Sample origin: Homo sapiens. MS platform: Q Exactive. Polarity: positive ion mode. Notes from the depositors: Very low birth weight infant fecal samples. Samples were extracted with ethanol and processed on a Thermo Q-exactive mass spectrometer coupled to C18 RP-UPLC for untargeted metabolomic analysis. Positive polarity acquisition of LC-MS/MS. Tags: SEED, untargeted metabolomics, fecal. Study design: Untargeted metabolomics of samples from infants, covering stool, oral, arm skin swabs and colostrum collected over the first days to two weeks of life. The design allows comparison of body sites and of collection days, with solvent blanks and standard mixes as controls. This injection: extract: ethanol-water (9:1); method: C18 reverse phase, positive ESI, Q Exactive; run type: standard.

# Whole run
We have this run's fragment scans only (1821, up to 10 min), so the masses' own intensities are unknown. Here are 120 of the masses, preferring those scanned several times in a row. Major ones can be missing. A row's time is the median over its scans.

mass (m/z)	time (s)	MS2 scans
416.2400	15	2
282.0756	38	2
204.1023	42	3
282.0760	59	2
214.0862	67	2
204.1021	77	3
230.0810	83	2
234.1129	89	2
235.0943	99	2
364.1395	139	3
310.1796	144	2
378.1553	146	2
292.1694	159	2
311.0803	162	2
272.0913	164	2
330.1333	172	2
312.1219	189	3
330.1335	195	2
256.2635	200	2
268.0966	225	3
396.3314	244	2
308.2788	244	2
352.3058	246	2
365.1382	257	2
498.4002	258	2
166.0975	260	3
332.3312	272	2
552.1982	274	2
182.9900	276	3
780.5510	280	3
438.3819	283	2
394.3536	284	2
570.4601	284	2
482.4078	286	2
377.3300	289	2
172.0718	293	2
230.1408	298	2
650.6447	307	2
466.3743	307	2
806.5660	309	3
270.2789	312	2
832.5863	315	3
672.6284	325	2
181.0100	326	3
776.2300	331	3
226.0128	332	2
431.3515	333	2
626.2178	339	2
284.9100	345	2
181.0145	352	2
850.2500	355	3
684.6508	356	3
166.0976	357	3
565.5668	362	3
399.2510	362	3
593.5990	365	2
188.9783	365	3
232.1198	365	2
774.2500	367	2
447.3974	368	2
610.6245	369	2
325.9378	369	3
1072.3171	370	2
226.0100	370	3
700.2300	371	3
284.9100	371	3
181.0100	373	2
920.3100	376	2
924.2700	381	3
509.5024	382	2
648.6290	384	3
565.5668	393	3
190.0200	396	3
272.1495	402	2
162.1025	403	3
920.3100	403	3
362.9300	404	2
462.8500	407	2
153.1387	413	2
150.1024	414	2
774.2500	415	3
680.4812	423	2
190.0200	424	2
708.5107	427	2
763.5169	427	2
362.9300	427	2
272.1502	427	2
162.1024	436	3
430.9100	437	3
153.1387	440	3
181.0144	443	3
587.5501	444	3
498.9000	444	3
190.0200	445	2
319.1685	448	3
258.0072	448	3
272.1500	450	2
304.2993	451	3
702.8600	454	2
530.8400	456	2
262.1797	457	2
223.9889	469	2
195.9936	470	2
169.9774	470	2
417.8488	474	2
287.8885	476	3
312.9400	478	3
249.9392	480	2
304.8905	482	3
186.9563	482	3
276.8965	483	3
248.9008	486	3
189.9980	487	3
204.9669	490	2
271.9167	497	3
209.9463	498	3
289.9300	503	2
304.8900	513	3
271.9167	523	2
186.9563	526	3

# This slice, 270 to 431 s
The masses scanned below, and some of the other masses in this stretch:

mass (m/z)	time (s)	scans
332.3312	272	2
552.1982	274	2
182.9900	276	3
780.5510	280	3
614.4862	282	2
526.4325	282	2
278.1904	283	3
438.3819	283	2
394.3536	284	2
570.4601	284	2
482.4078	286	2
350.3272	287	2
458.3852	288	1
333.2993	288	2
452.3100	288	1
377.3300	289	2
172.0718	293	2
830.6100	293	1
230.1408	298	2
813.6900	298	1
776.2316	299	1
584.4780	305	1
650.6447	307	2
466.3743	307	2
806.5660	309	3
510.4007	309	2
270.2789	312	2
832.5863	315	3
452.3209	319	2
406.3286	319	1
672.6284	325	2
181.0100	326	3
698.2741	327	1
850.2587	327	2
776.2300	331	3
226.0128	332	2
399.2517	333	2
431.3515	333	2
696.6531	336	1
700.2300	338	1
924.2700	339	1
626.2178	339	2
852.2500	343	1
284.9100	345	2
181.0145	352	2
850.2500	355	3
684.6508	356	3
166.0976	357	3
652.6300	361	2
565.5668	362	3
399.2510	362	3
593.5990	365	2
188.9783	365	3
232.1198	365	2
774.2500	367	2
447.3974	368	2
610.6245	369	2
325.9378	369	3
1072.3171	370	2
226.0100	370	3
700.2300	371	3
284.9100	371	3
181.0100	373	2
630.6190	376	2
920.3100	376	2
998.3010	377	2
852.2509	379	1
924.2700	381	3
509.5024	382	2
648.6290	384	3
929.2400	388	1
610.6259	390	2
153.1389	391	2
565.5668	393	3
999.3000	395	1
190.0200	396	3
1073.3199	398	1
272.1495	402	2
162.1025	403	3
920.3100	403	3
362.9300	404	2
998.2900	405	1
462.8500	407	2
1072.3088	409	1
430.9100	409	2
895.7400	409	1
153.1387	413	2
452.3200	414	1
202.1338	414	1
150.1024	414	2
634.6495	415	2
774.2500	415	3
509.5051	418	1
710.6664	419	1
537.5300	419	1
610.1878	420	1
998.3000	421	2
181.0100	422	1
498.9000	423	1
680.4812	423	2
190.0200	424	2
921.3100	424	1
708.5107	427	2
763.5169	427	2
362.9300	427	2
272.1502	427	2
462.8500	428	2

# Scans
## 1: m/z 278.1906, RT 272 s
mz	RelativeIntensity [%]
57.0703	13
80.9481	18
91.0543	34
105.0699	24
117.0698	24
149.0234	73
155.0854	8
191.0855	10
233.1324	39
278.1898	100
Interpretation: The ion is C20H24N+. Likely class: Dibenzocycloheptenes.
Peak formulas, by exact mass: 57.0703 C4H9+; 91.0543 C7H7+; 105.0699 C8H9+; 117.0698 C9H9+; 155.0854 C12H11+; 191.0855 C15H11+; 233.1324 C18H17+; 278.1898 precursor

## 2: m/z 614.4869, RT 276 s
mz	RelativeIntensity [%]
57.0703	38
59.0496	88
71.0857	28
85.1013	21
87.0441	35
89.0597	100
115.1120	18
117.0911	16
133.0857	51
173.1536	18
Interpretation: [M+NH4]+ of C31H64O10; a weak lead is CCCCCCCCCCCCCOCCOCCOCCOCCOCCOCCOCCOCCOCCO or something close to it. Likely class: Organooxygen compounds.
Peak formulas, by exact mass: 57.0703 C4H9+; 59.0496 C3H7O+; 71.0857 C5H11+; 85.1013 C6H13+; 87.0441 C4H7O2+; 89.0597 C4H9O2+; 115.1120 C7H15O+; 117.0911 C6H13O2+; 133.0857 C6H13O3+; 173.1536 C10H21O2+
Structure candidates for C31H64O10 [M+NH4]+, most likely first: CCCCCCCCCCCCCOCCOCCOCCOCCOCCOCCOCCOCCOCCO: 0.09; CCCCCCCCCCOCC(C)OCC(C)OCC(C)OCCOCCOCCOCCOCCOCCO: 0.07; CCCCCCCOCC(C)OCC(C)OCC(C)OCC(C)OCC(C)OCC(C)OCCOCCOCCO (in silico): 0.05; not listed: 0.79

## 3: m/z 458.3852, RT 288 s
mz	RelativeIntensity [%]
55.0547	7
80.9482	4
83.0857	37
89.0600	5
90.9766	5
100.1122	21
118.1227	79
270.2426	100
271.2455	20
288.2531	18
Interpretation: Likely formula C26H51NO5 ([M+H]+, ion C26H52NO5+). Likely class: Fatty Acyls.
Peak formulas, by exact mass: 55.0547 C4H7+; 83.0857 C6H11+; 100.1122 C6H14N+; 118.1227 C6H16NO+; 270.2426 C16H32NO2+; 288.2531 C16H34NO3+

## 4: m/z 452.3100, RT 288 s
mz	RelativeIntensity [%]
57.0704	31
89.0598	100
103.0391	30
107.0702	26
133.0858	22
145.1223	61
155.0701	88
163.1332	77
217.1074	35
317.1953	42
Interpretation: Low-mass fragments fit 163.1332 C8H19O3+, 107.0702 C4H11O3+, 103.0391 C4H7O3+, 89.0598 C4H9O2+, 57.0704 C4H9+. Possible markers: 89.0598 (polyethylene glycol unit). Formula candidates: C22H47NO6P+ 0.12.

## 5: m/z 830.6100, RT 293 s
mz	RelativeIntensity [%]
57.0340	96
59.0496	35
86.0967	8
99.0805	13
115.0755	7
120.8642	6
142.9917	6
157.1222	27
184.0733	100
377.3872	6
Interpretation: Level 4: C49H85NO7P+.
Peak formulas, by exact mass: 57.0340 C3H5O+; 59.0496 C3H7O+; 86.0967 C5H12N+; 99.0805 C6H11O+; 115.0755 C6H11O2+; 157.1222 C9H17O2+; 184.0733 C5H15NO4P+

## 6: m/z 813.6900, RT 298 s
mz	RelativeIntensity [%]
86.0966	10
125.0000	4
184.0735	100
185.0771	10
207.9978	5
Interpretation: Lipid SM 42:2;O2 (C47H93N2O6P, [M+H]+); chains and positions are not fixed.
Peak formulas, by exact mass: 86.0966 C5H12N+; 125.0000 C2H6O4P+; 184.0735 C5H15NO4P+

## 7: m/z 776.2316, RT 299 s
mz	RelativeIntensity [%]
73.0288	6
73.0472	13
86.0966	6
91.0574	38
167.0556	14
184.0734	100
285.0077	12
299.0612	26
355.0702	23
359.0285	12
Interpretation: Reads as siloxane background ion.

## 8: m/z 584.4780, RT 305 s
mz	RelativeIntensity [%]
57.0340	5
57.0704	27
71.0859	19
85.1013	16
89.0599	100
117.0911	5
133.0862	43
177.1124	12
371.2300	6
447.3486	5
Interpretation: Likely formula C30H62O9 ([M+NH4]+, ion C30H66NO9+). Likely class: Organooxygen compounds.
Peak formulas, by exact mass: 57.0340 C3H5O+; 57.0704 C4H9+; 71.0859 C5H11+; 85.1013 C6H13+; 89.0599 C4H9O2+; 117.0911 C6H13O2+; 133.0862 C6H13O3+; 177.1124 C8H17O4+; 371.2300 C16H35O9+
Structure candidates for C30H62O9 [M+NH4]+, most likely first: CCCCCCCCCCCCCCOCCOCCOCCOCCOCCOCCOCCOCCO: 0.50; not listed: 0.50

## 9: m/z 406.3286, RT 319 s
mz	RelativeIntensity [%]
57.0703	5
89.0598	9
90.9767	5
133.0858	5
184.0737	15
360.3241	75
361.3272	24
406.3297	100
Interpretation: Likely formula C23H45NO3 ([M+Na]+, ion C23H45NNaO3+). This ion alone may not settle the call.
Peak formulas, by exact mass: 57.0703 C4H9+; 360.3241 C22H43NNaO+; 406.3297 precursor

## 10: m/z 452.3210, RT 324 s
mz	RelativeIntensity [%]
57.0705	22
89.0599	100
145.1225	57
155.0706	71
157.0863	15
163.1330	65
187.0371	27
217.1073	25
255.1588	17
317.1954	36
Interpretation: Bis[2-(2-butoxyethoxy)ethyl] hexandioate, CCCCOCCOCCOC(=O)CCCCC(=O)OCCOCCOCCCC or a close isomer (C22H42O8, [M+NH4]+).
Peak formulas, by exact mass: 57.0705 C4H9+; 89.0599 C4H9O2+; 145.1225 C8H17O2+; 155.0706 C8H11O3+; 157.0863 C8H13O3+; 163.1330 C8H19O3+; 217.1073 C10H17O5+
Structure candidates for C22H42O8 [M+NH4]+, most likely first: Bis[2-(2-butoxyethoxy)ethyl] hexandioate, CCCCOCCOCCOC(=O)CCCCC(=O)OCCOCCOCCCC: 0.35; not listed: 0.65

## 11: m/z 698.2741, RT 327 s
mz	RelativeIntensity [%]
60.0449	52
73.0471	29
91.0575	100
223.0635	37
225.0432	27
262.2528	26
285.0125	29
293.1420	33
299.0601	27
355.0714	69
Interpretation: Reads as siloxane background ion.

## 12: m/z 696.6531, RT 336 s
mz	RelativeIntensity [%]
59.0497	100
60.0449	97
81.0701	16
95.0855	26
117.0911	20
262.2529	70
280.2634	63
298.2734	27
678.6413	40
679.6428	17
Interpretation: The ion is C43H86NO5+. Likely class: Sphingolipids.
Peak formulas, by exact mass: 59.0497 C3H7O+; 60.0449 C2H6NO+; 81.0701 C6H9+; 95.0855 C7H11+; 117.0911 C6H13O2+; 262.2529 C18H32N+; 280.2634 C18H34NO+; 298.2734 C18H36NO2+; 678.6413 C43H84NO4+

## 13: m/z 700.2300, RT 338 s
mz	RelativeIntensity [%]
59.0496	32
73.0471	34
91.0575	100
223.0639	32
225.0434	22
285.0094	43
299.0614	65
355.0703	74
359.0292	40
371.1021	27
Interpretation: Reads as siloxane background ion.

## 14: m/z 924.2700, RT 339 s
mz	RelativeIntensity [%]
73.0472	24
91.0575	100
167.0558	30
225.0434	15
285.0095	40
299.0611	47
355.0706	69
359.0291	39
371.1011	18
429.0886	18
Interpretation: Reads as siloxane background ion.

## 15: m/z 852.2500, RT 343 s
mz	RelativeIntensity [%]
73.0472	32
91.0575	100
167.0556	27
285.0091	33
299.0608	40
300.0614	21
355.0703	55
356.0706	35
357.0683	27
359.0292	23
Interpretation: Reads as siloxane background ion.

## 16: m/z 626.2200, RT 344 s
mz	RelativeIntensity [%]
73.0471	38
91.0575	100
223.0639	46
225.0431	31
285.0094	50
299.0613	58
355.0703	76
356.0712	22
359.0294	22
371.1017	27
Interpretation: Reads as siloxane background ion.

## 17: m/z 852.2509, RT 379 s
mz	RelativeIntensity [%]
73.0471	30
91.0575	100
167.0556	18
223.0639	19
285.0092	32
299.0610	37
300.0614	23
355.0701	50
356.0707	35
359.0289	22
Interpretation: Reads as siloxane background ion.

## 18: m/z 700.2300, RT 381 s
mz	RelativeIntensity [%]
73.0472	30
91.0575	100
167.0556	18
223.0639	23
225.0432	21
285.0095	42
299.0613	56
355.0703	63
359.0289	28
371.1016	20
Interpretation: Reads as siloxane background ion.

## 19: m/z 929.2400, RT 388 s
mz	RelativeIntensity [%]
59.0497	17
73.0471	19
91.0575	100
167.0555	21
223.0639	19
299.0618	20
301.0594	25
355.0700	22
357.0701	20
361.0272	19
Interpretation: Low-mass fragments fit 59.0497 C3H7O+.

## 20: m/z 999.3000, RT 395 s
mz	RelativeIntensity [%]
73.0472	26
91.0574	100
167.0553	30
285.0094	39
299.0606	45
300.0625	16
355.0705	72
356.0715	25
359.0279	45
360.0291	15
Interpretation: Reads as siloxane background ion.

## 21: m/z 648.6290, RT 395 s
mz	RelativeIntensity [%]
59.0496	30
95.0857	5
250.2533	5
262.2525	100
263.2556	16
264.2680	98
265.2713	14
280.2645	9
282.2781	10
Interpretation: Lipid: Cer 42:2;O2 (C42H81NO3, [M+H]+).
Peak formulas, by exact mass: 59.0496 C3H7O+; 95.0857 C7H11+; 250.2533 C17H32N+; 262.2525 C18H32N+; 264.2680 C18H34N+; 280.2645 C18H34NO+; 282.2781 C18H36NO+

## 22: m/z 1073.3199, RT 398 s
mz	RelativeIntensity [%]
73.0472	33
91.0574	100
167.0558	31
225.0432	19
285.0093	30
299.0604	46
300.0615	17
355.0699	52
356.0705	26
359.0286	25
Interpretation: Reads as siloxane background ion.

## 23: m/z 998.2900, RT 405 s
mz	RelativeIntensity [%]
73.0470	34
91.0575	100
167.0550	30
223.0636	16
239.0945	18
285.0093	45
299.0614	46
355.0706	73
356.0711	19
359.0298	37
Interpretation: Reads as siloxane background ion.

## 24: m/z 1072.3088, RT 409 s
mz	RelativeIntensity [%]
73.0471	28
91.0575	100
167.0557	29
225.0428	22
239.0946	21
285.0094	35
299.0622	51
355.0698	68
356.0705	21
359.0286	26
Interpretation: Reads as siloxane background ion.

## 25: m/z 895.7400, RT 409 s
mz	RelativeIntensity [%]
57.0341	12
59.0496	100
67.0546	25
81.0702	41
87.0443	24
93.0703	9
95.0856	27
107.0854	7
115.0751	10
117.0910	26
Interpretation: Low-mass fragments fit 107.0854 C8H11+, 95.0856 C7H11+, 93.0703 C7H9+, 87.0443 C4H7O2+, 81.0702 C6H9+, 67.0546 C5H7+, 59.0496 C3H7O+, 57.0341 C3H5O+.

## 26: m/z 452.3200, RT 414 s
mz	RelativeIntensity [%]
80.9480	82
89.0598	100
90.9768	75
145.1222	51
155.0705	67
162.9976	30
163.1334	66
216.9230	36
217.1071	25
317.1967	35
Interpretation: [M+NH4]+ of C22H42O8; probably Bis[2-(2-butoxyethoxy)ethyl] hexandioate, CCCCOCCOCCOC(=O)CCCCC(=O)OCCOCCOCCCC or a near isomer.
Peak formulas, by exact mass: 89.0598 C4H9O2+; 145.1222 C8H17O2+; 155.0705 C8H11O3+; 163.1334 C8H19O3+; 217.1071 C10H17O5+
Structure candidates for C22H42O8 [M+NH4]+, most likely first: Bis[2-(2-butoxyethoxy)ethyl] hexandioate, CCCCOCCOCCOC(=O)CCCCC(=O)OCCOCCOCCCC: 0.33; bis[2-(2-butoxyethoxy)ethyl] 2-propylpropanedioate, CCCCOCCOCCOC(=O)C(CCC)C(=O)OCCOCCOCCCC: 0.04; bis[2-[2-(2-methylpropoxy)ethoxy]ethyl] hexanedioate, CC(C)COCCOCCOC(=O)CCCCC(=O)OCCOCCOCC(C)C: 0.04; bis[2-(2-butoxyethoxy)ethyl] 3-methylpentanedioate, CCCCOCCOCCOC(=O)CC(C)CC(=O)OCCOCCOCCCC: 0.03; not listed: 0.56

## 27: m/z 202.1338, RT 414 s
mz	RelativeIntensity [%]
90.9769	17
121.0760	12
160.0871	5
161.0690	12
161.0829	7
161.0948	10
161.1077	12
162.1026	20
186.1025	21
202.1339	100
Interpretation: Tentative composition C12H16N3+.
Peak formulas, by exact mass: 121.0760 C7H9N2+; 160.0871 C9H10N3+; 161.1077 C10H13N2+; 162.1026 C9H12N3+; 186.1025 C11H12N3+; 202.1339 precursor

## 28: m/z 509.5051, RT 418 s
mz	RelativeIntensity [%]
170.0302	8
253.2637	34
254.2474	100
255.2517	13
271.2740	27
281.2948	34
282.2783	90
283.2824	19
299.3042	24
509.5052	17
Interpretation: [M+H]+ of C32H64N2O2; probably N-[2-(tetradecanoylamino)ethyl]hexadecanamide, CCCCCCCCCCCCCCCC(=O)NCCNC(=O)CCCCCCCCCCCCC or a near isomer.
Peak formulas, by exact mass: 253.2637 C16H33N2+; 254.2474 C16H32NO+; 271.2740 C16H35N2O+; 281.2948 C18H37N2+; 282.2783 C18H36NO+; 299.3042 C18H39N2O+; 509.5052 precursor

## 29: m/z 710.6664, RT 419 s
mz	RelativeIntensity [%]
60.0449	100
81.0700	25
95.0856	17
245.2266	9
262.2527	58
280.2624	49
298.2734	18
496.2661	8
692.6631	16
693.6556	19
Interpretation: Likely formula C44H87NO5 ([M+H]+, ion C44H88NO5+).
Peak formulas, by exact mass: 60.0449 C2H6NO+; 81.0700 C6H9+; 95.0856 C7H11+; 245.2266 C18H29+; 262.2527 C18H32N+; 280.2624 C18H34NO+; 298.2734 C18H36NO2+

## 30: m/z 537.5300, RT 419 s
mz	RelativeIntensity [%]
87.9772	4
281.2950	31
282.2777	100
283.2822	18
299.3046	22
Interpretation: [M+H]+ of C34H68N2O2; a weak lead is N-[2-(hexadecanoylamino)ethyl]hexadecanamide, CCCCCCCCCCCCCCCC(=O)NCCNC(=O)CCCCCCCCCCCCCCC or something close to it. Likely class: Fatty Acyls.
Peak formulas, by exact mass: 281.2950 C18H37N2+; 282.2777 C18H36NO+; 299.3046 C18H39N2O+

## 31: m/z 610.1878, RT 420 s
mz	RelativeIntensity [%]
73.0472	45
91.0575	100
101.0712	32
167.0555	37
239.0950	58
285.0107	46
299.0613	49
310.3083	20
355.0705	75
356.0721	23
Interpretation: Reads as siloxane background ion.

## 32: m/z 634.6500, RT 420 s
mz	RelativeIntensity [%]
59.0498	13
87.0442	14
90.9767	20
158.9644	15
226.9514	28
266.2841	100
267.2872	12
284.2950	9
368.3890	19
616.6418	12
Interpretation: The ion is C42H84NO2+.
Peak formulas, by exact mass: 59.0498 C3H7O+; 87.0442 C4H7O2+; 266.2841 C18H36N+; 284.2950 C18H38NO+; 368.3890 C24H50NO+; 616.6418 C42H82NO+
Structure candidates for C42H83NO2 [M+H]+, most likely first: N-[(E,2S,3R)-3-hydroxyoctadec-4-en-2-yl]tetracosanamide, CCCCCCCCCCCCCC=CC(O)C(C)NC(=O)CCCCCCCCCCCCCCCCCCCCCCC: 0.20; not listed: 0.80

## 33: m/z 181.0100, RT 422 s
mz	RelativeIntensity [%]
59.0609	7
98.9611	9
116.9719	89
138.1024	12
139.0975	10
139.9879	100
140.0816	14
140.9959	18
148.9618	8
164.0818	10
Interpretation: Not annotated.

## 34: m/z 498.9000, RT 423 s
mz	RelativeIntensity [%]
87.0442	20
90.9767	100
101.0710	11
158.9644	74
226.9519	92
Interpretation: Reads as salt cluster ion.

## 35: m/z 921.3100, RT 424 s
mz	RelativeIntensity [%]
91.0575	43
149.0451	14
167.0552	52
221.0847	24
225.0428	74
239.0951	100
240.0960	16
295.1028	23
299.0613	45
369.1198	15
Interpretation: Reads as siloxane background ion.

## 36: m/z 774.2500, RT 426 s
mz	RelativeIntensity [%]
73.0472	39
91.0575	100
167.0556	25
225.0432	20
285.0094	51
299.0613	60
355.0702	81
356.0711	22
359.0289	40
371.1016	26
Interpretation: Reads as siloxane background ion.

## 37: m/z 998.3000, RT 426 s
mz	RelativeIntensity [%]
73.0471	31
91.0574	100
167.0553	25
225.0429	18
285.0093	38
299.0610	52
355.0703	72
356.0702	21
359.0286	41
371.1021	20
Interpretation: Reads as siloxane background ion.

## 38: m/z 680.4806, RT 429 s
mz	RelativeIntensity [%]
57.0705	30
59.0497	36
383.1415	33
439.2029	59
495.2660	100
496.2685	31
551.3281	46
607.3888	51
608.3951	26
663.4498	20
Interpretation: Likely Tris(2,4-di-tert-butylphenyl)phosphate, CC(C)(C)c1ccc(OP(=O)(Oc2ccc(C(C)(C)C)cc2C(C)(C)C)Oc2ccc(C(C)(C)C)cc2C(C)(C)C)c(C(C)(C)C)c1 (C42H63O4P, [M+NH4]+). Likely class: Organic phosphoric acids and derivatives.
Peak formulas, by exact mass: 57.0705 C4H9+; 59.0497 C3H7O+; 383.1415 C22H24O4P+; 439.2029 C26H32O4P+; 495.2660 C30H40O4P+; 551.3281 C34H48O4P+; 607.3888 C38H56O4P+; 663.4498 C42H64O4P+
Structure candidates for C42H63O4P [M+NH4]+, most likely first: Tris(2,4-di-tert-butylphenyl)phosphate, CC(C)(C)c1ccc(OP(=O)(Oc2ccc(C(C)(C)C)cc2C(C)(C)C)Oc2ccc(C(C)(C)C)cc2C(C)(C)C)c(C(C)(C)C)c1: 0.85; not listed: 0.15

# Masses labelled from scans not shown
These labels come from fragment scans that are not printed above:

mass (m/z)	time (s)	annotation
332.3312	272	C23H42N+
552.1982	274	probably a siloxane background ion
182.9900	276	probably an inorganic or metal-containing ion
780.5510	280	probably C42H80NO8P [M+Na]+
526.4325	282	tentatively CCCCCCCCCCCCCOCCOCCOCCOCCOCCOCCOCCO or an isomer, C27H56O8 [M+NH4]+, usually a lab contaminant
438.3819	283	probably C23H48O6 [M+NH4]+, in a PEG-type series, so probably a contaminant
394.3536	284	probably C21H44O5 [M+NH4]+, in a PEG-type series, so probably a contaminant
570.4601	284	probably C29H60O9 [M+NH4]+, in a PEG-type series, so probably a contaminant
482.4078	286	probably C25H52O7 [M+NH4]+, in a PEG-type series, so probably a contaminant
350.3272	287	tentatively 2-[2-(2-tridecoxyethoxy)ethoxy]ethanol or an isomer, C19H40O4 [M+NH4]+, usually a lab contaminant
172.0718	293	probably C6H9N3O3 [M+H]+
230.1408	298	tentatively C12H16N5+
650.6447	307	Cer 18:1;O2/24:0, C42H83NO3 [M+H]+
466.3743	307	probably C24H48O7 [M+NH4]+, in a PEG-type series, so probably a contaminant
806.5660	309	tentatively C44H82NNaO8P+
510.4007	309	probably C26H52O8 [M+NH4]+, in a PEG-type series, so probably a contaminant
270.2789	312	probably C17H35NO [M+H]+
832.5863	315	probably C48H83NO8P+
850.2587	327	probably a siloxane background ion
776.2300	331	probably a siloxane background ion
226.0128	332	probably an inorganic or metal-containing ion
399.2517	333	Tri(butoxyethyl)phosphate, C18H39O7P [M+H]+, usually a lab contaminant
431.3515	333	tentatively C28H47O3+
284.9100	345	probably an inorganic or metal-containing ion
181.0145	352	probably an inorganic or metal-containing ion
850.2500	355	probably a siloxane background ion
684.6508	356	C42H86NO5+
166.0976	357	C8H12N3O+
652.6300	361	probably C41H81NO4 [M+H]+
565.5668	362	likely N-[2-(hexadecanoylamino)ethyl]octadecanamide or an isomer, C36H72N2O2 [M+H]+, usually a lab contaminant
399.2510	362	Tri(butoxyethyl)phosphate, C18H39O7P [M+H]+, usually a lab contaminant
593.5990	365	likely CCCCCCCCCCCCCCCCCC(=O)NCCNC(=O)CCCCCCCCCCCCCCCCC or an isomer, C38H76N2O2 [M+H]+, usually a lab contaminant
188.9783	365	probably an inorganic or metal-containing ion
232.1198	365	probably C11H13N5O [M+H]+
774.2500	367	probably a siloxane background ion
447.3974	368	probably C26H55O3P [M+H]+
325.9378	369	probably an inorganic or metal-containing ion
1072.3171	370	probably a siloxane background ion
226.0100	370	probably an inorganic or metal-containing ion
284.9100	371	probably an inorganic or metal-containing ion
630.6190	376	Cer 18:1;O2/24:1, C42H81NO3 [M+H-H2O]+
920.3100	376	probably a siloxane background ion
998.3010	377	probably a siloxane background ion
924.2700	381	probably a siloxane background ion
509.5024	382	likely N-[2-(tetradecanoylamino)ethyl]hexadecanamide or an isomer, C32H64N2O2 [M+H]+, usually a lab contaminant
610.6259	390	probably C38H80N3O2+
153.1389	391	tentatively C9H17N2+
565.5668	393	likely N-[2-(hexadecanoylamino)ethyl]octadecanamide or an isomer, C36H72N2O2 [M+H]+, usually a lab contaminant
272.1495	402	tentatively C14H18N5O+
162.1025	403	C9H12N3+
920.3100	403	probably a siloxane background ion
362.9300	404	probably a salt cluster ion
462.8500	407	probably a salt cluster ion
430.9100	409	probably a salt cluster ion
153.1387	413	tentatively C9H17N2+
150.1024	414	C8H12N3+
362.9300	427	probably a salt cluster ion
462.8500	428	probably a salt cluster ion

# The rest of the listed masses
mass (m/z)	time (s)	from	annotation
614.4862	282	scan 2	tentatively CCCCCCCCCCCCCOCCOCCOCCOCCOCCOCCOCCOCCOCCO or an isomer, C31H64O10 [M+NH4]+, usually a lab contaminant
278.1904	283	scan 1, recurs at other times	C20H24N+ (perhaps background, or a peak's tail)
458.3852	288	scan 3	probably C26H51NO5 [M+H]+
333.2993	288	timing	probably [M+H]+ of the molecule that gives 350.3272 (tentatively 2-[2-(2-tridecoxyethoxy)ethoxy]ethanol or an isomer), usually a lab contaminant
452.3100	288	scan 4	unknown
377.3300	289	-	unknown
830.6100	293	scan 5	C49H85NO7P+
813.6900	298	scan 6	SM 42:2;O2, C47H93N2O6P [M+H]+
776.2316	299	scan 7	probably a siloxane background ion
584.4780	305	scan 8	probably C30H62O9 [M+NH4]+, in a PEG-type series, so probably a contaminant
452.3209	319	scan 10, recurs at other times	Bis[2-(2-butoxyethoxy)ethyl] hexandioate or an isomer, C22H42O8 [M+NH4]+, usually a lab contaminant (perhaps background, or a peak's tail)
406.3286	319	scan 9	probably C23H45NO3 [M+Na]+
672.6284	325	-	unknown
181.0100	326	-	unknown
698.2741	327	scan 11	probably a siloxane background ion
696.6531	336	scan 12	C43H86NO5+
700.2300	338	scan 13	probably a siloxane background ion
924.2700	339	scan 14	probably a siloxane background ion
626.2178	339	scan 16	probably a siloxane background ion
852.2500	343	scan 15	probably a siloxane background ion
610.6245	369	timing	probably [M+NH4]+ of the molecule that gives 593.5990 (C38H76N2O2), usually a lab contaminant
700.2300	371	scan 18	probably a siloxane background ion
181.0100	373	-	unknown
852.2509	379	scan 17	probably a siloxane background ion
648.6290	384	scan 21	Cer 42:2;O2, C42H81NO3 [M+H]+
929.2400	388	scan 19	unknown
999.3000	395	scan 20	probably a siloxane background ion
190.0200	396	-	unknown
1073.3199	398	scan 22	probably a siloxane background ion
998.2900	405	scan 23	probably a siloxane background ion
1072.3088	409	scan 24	probably a siloxane background ion
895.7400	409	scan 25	unknown
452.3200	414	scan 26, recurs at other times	likely Bis[2-(2-butoxyethoxy)ethyl] hexandioate or an isomer, C22H42O8 [M+NH4]+, usually a lab contaminant (perhaps background, or a peak's tail)
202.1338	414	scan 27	tentatively C12H16N3+
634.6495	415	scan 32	C42H84NO2+
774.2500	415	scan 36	probably a siloxane background ion
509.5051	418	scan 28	likely N-[2-(tetradecanoylamino)ethyl]hexadecanamide or an isomer, C32H64N2O2 [M+H]+, usually a lab contaminant
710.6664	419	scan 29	probably C44H87NO5 [M+H]+
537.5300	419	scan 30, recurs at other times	tentatively N-[2-(hexadecanoylamino)ethyl]hexadecanamide or an isomer, C34H68N2O2 [M+H]+, usually a lab contaminant (perhaps background, or a peak's tail)
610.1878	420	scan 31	probably a siloxane background ion
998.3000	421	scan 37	probably a siloxane background ion
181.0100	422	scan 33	unknown
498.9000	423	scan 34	probably a salt cluster ion
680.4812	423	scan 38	likely Tris(2,4-di-tert-butylphenyl)phosphate, C42H63O4P [M+NH4]+, usually a lab contaminant
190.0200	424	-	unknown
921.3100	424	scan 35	probably a siloxane background ion
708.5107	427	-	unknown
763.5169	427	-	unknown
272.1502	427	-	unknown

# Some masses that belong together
- At 287 s, 2 masses probably come from one molecule, tentatively 2-[2-(2-tridecoxyethoxy)ethoxy]ethanol or an isomer (C19H40O4), usually a lab contaminant: 350.3272 [M+NH4]+ and 333.2993 [M+H]+.
- At 365 s, 2 masses probably come from one molecule, likely CCCCCCCCCCCCCCCCCC(=O)NCCNC(=O)CCCCCCCCCCCCCCCCC or an isomer (C38H76N2O2), usually a lab contaminant: 593.5990 [M+H]+ and 610.6245 [M+NH4]+.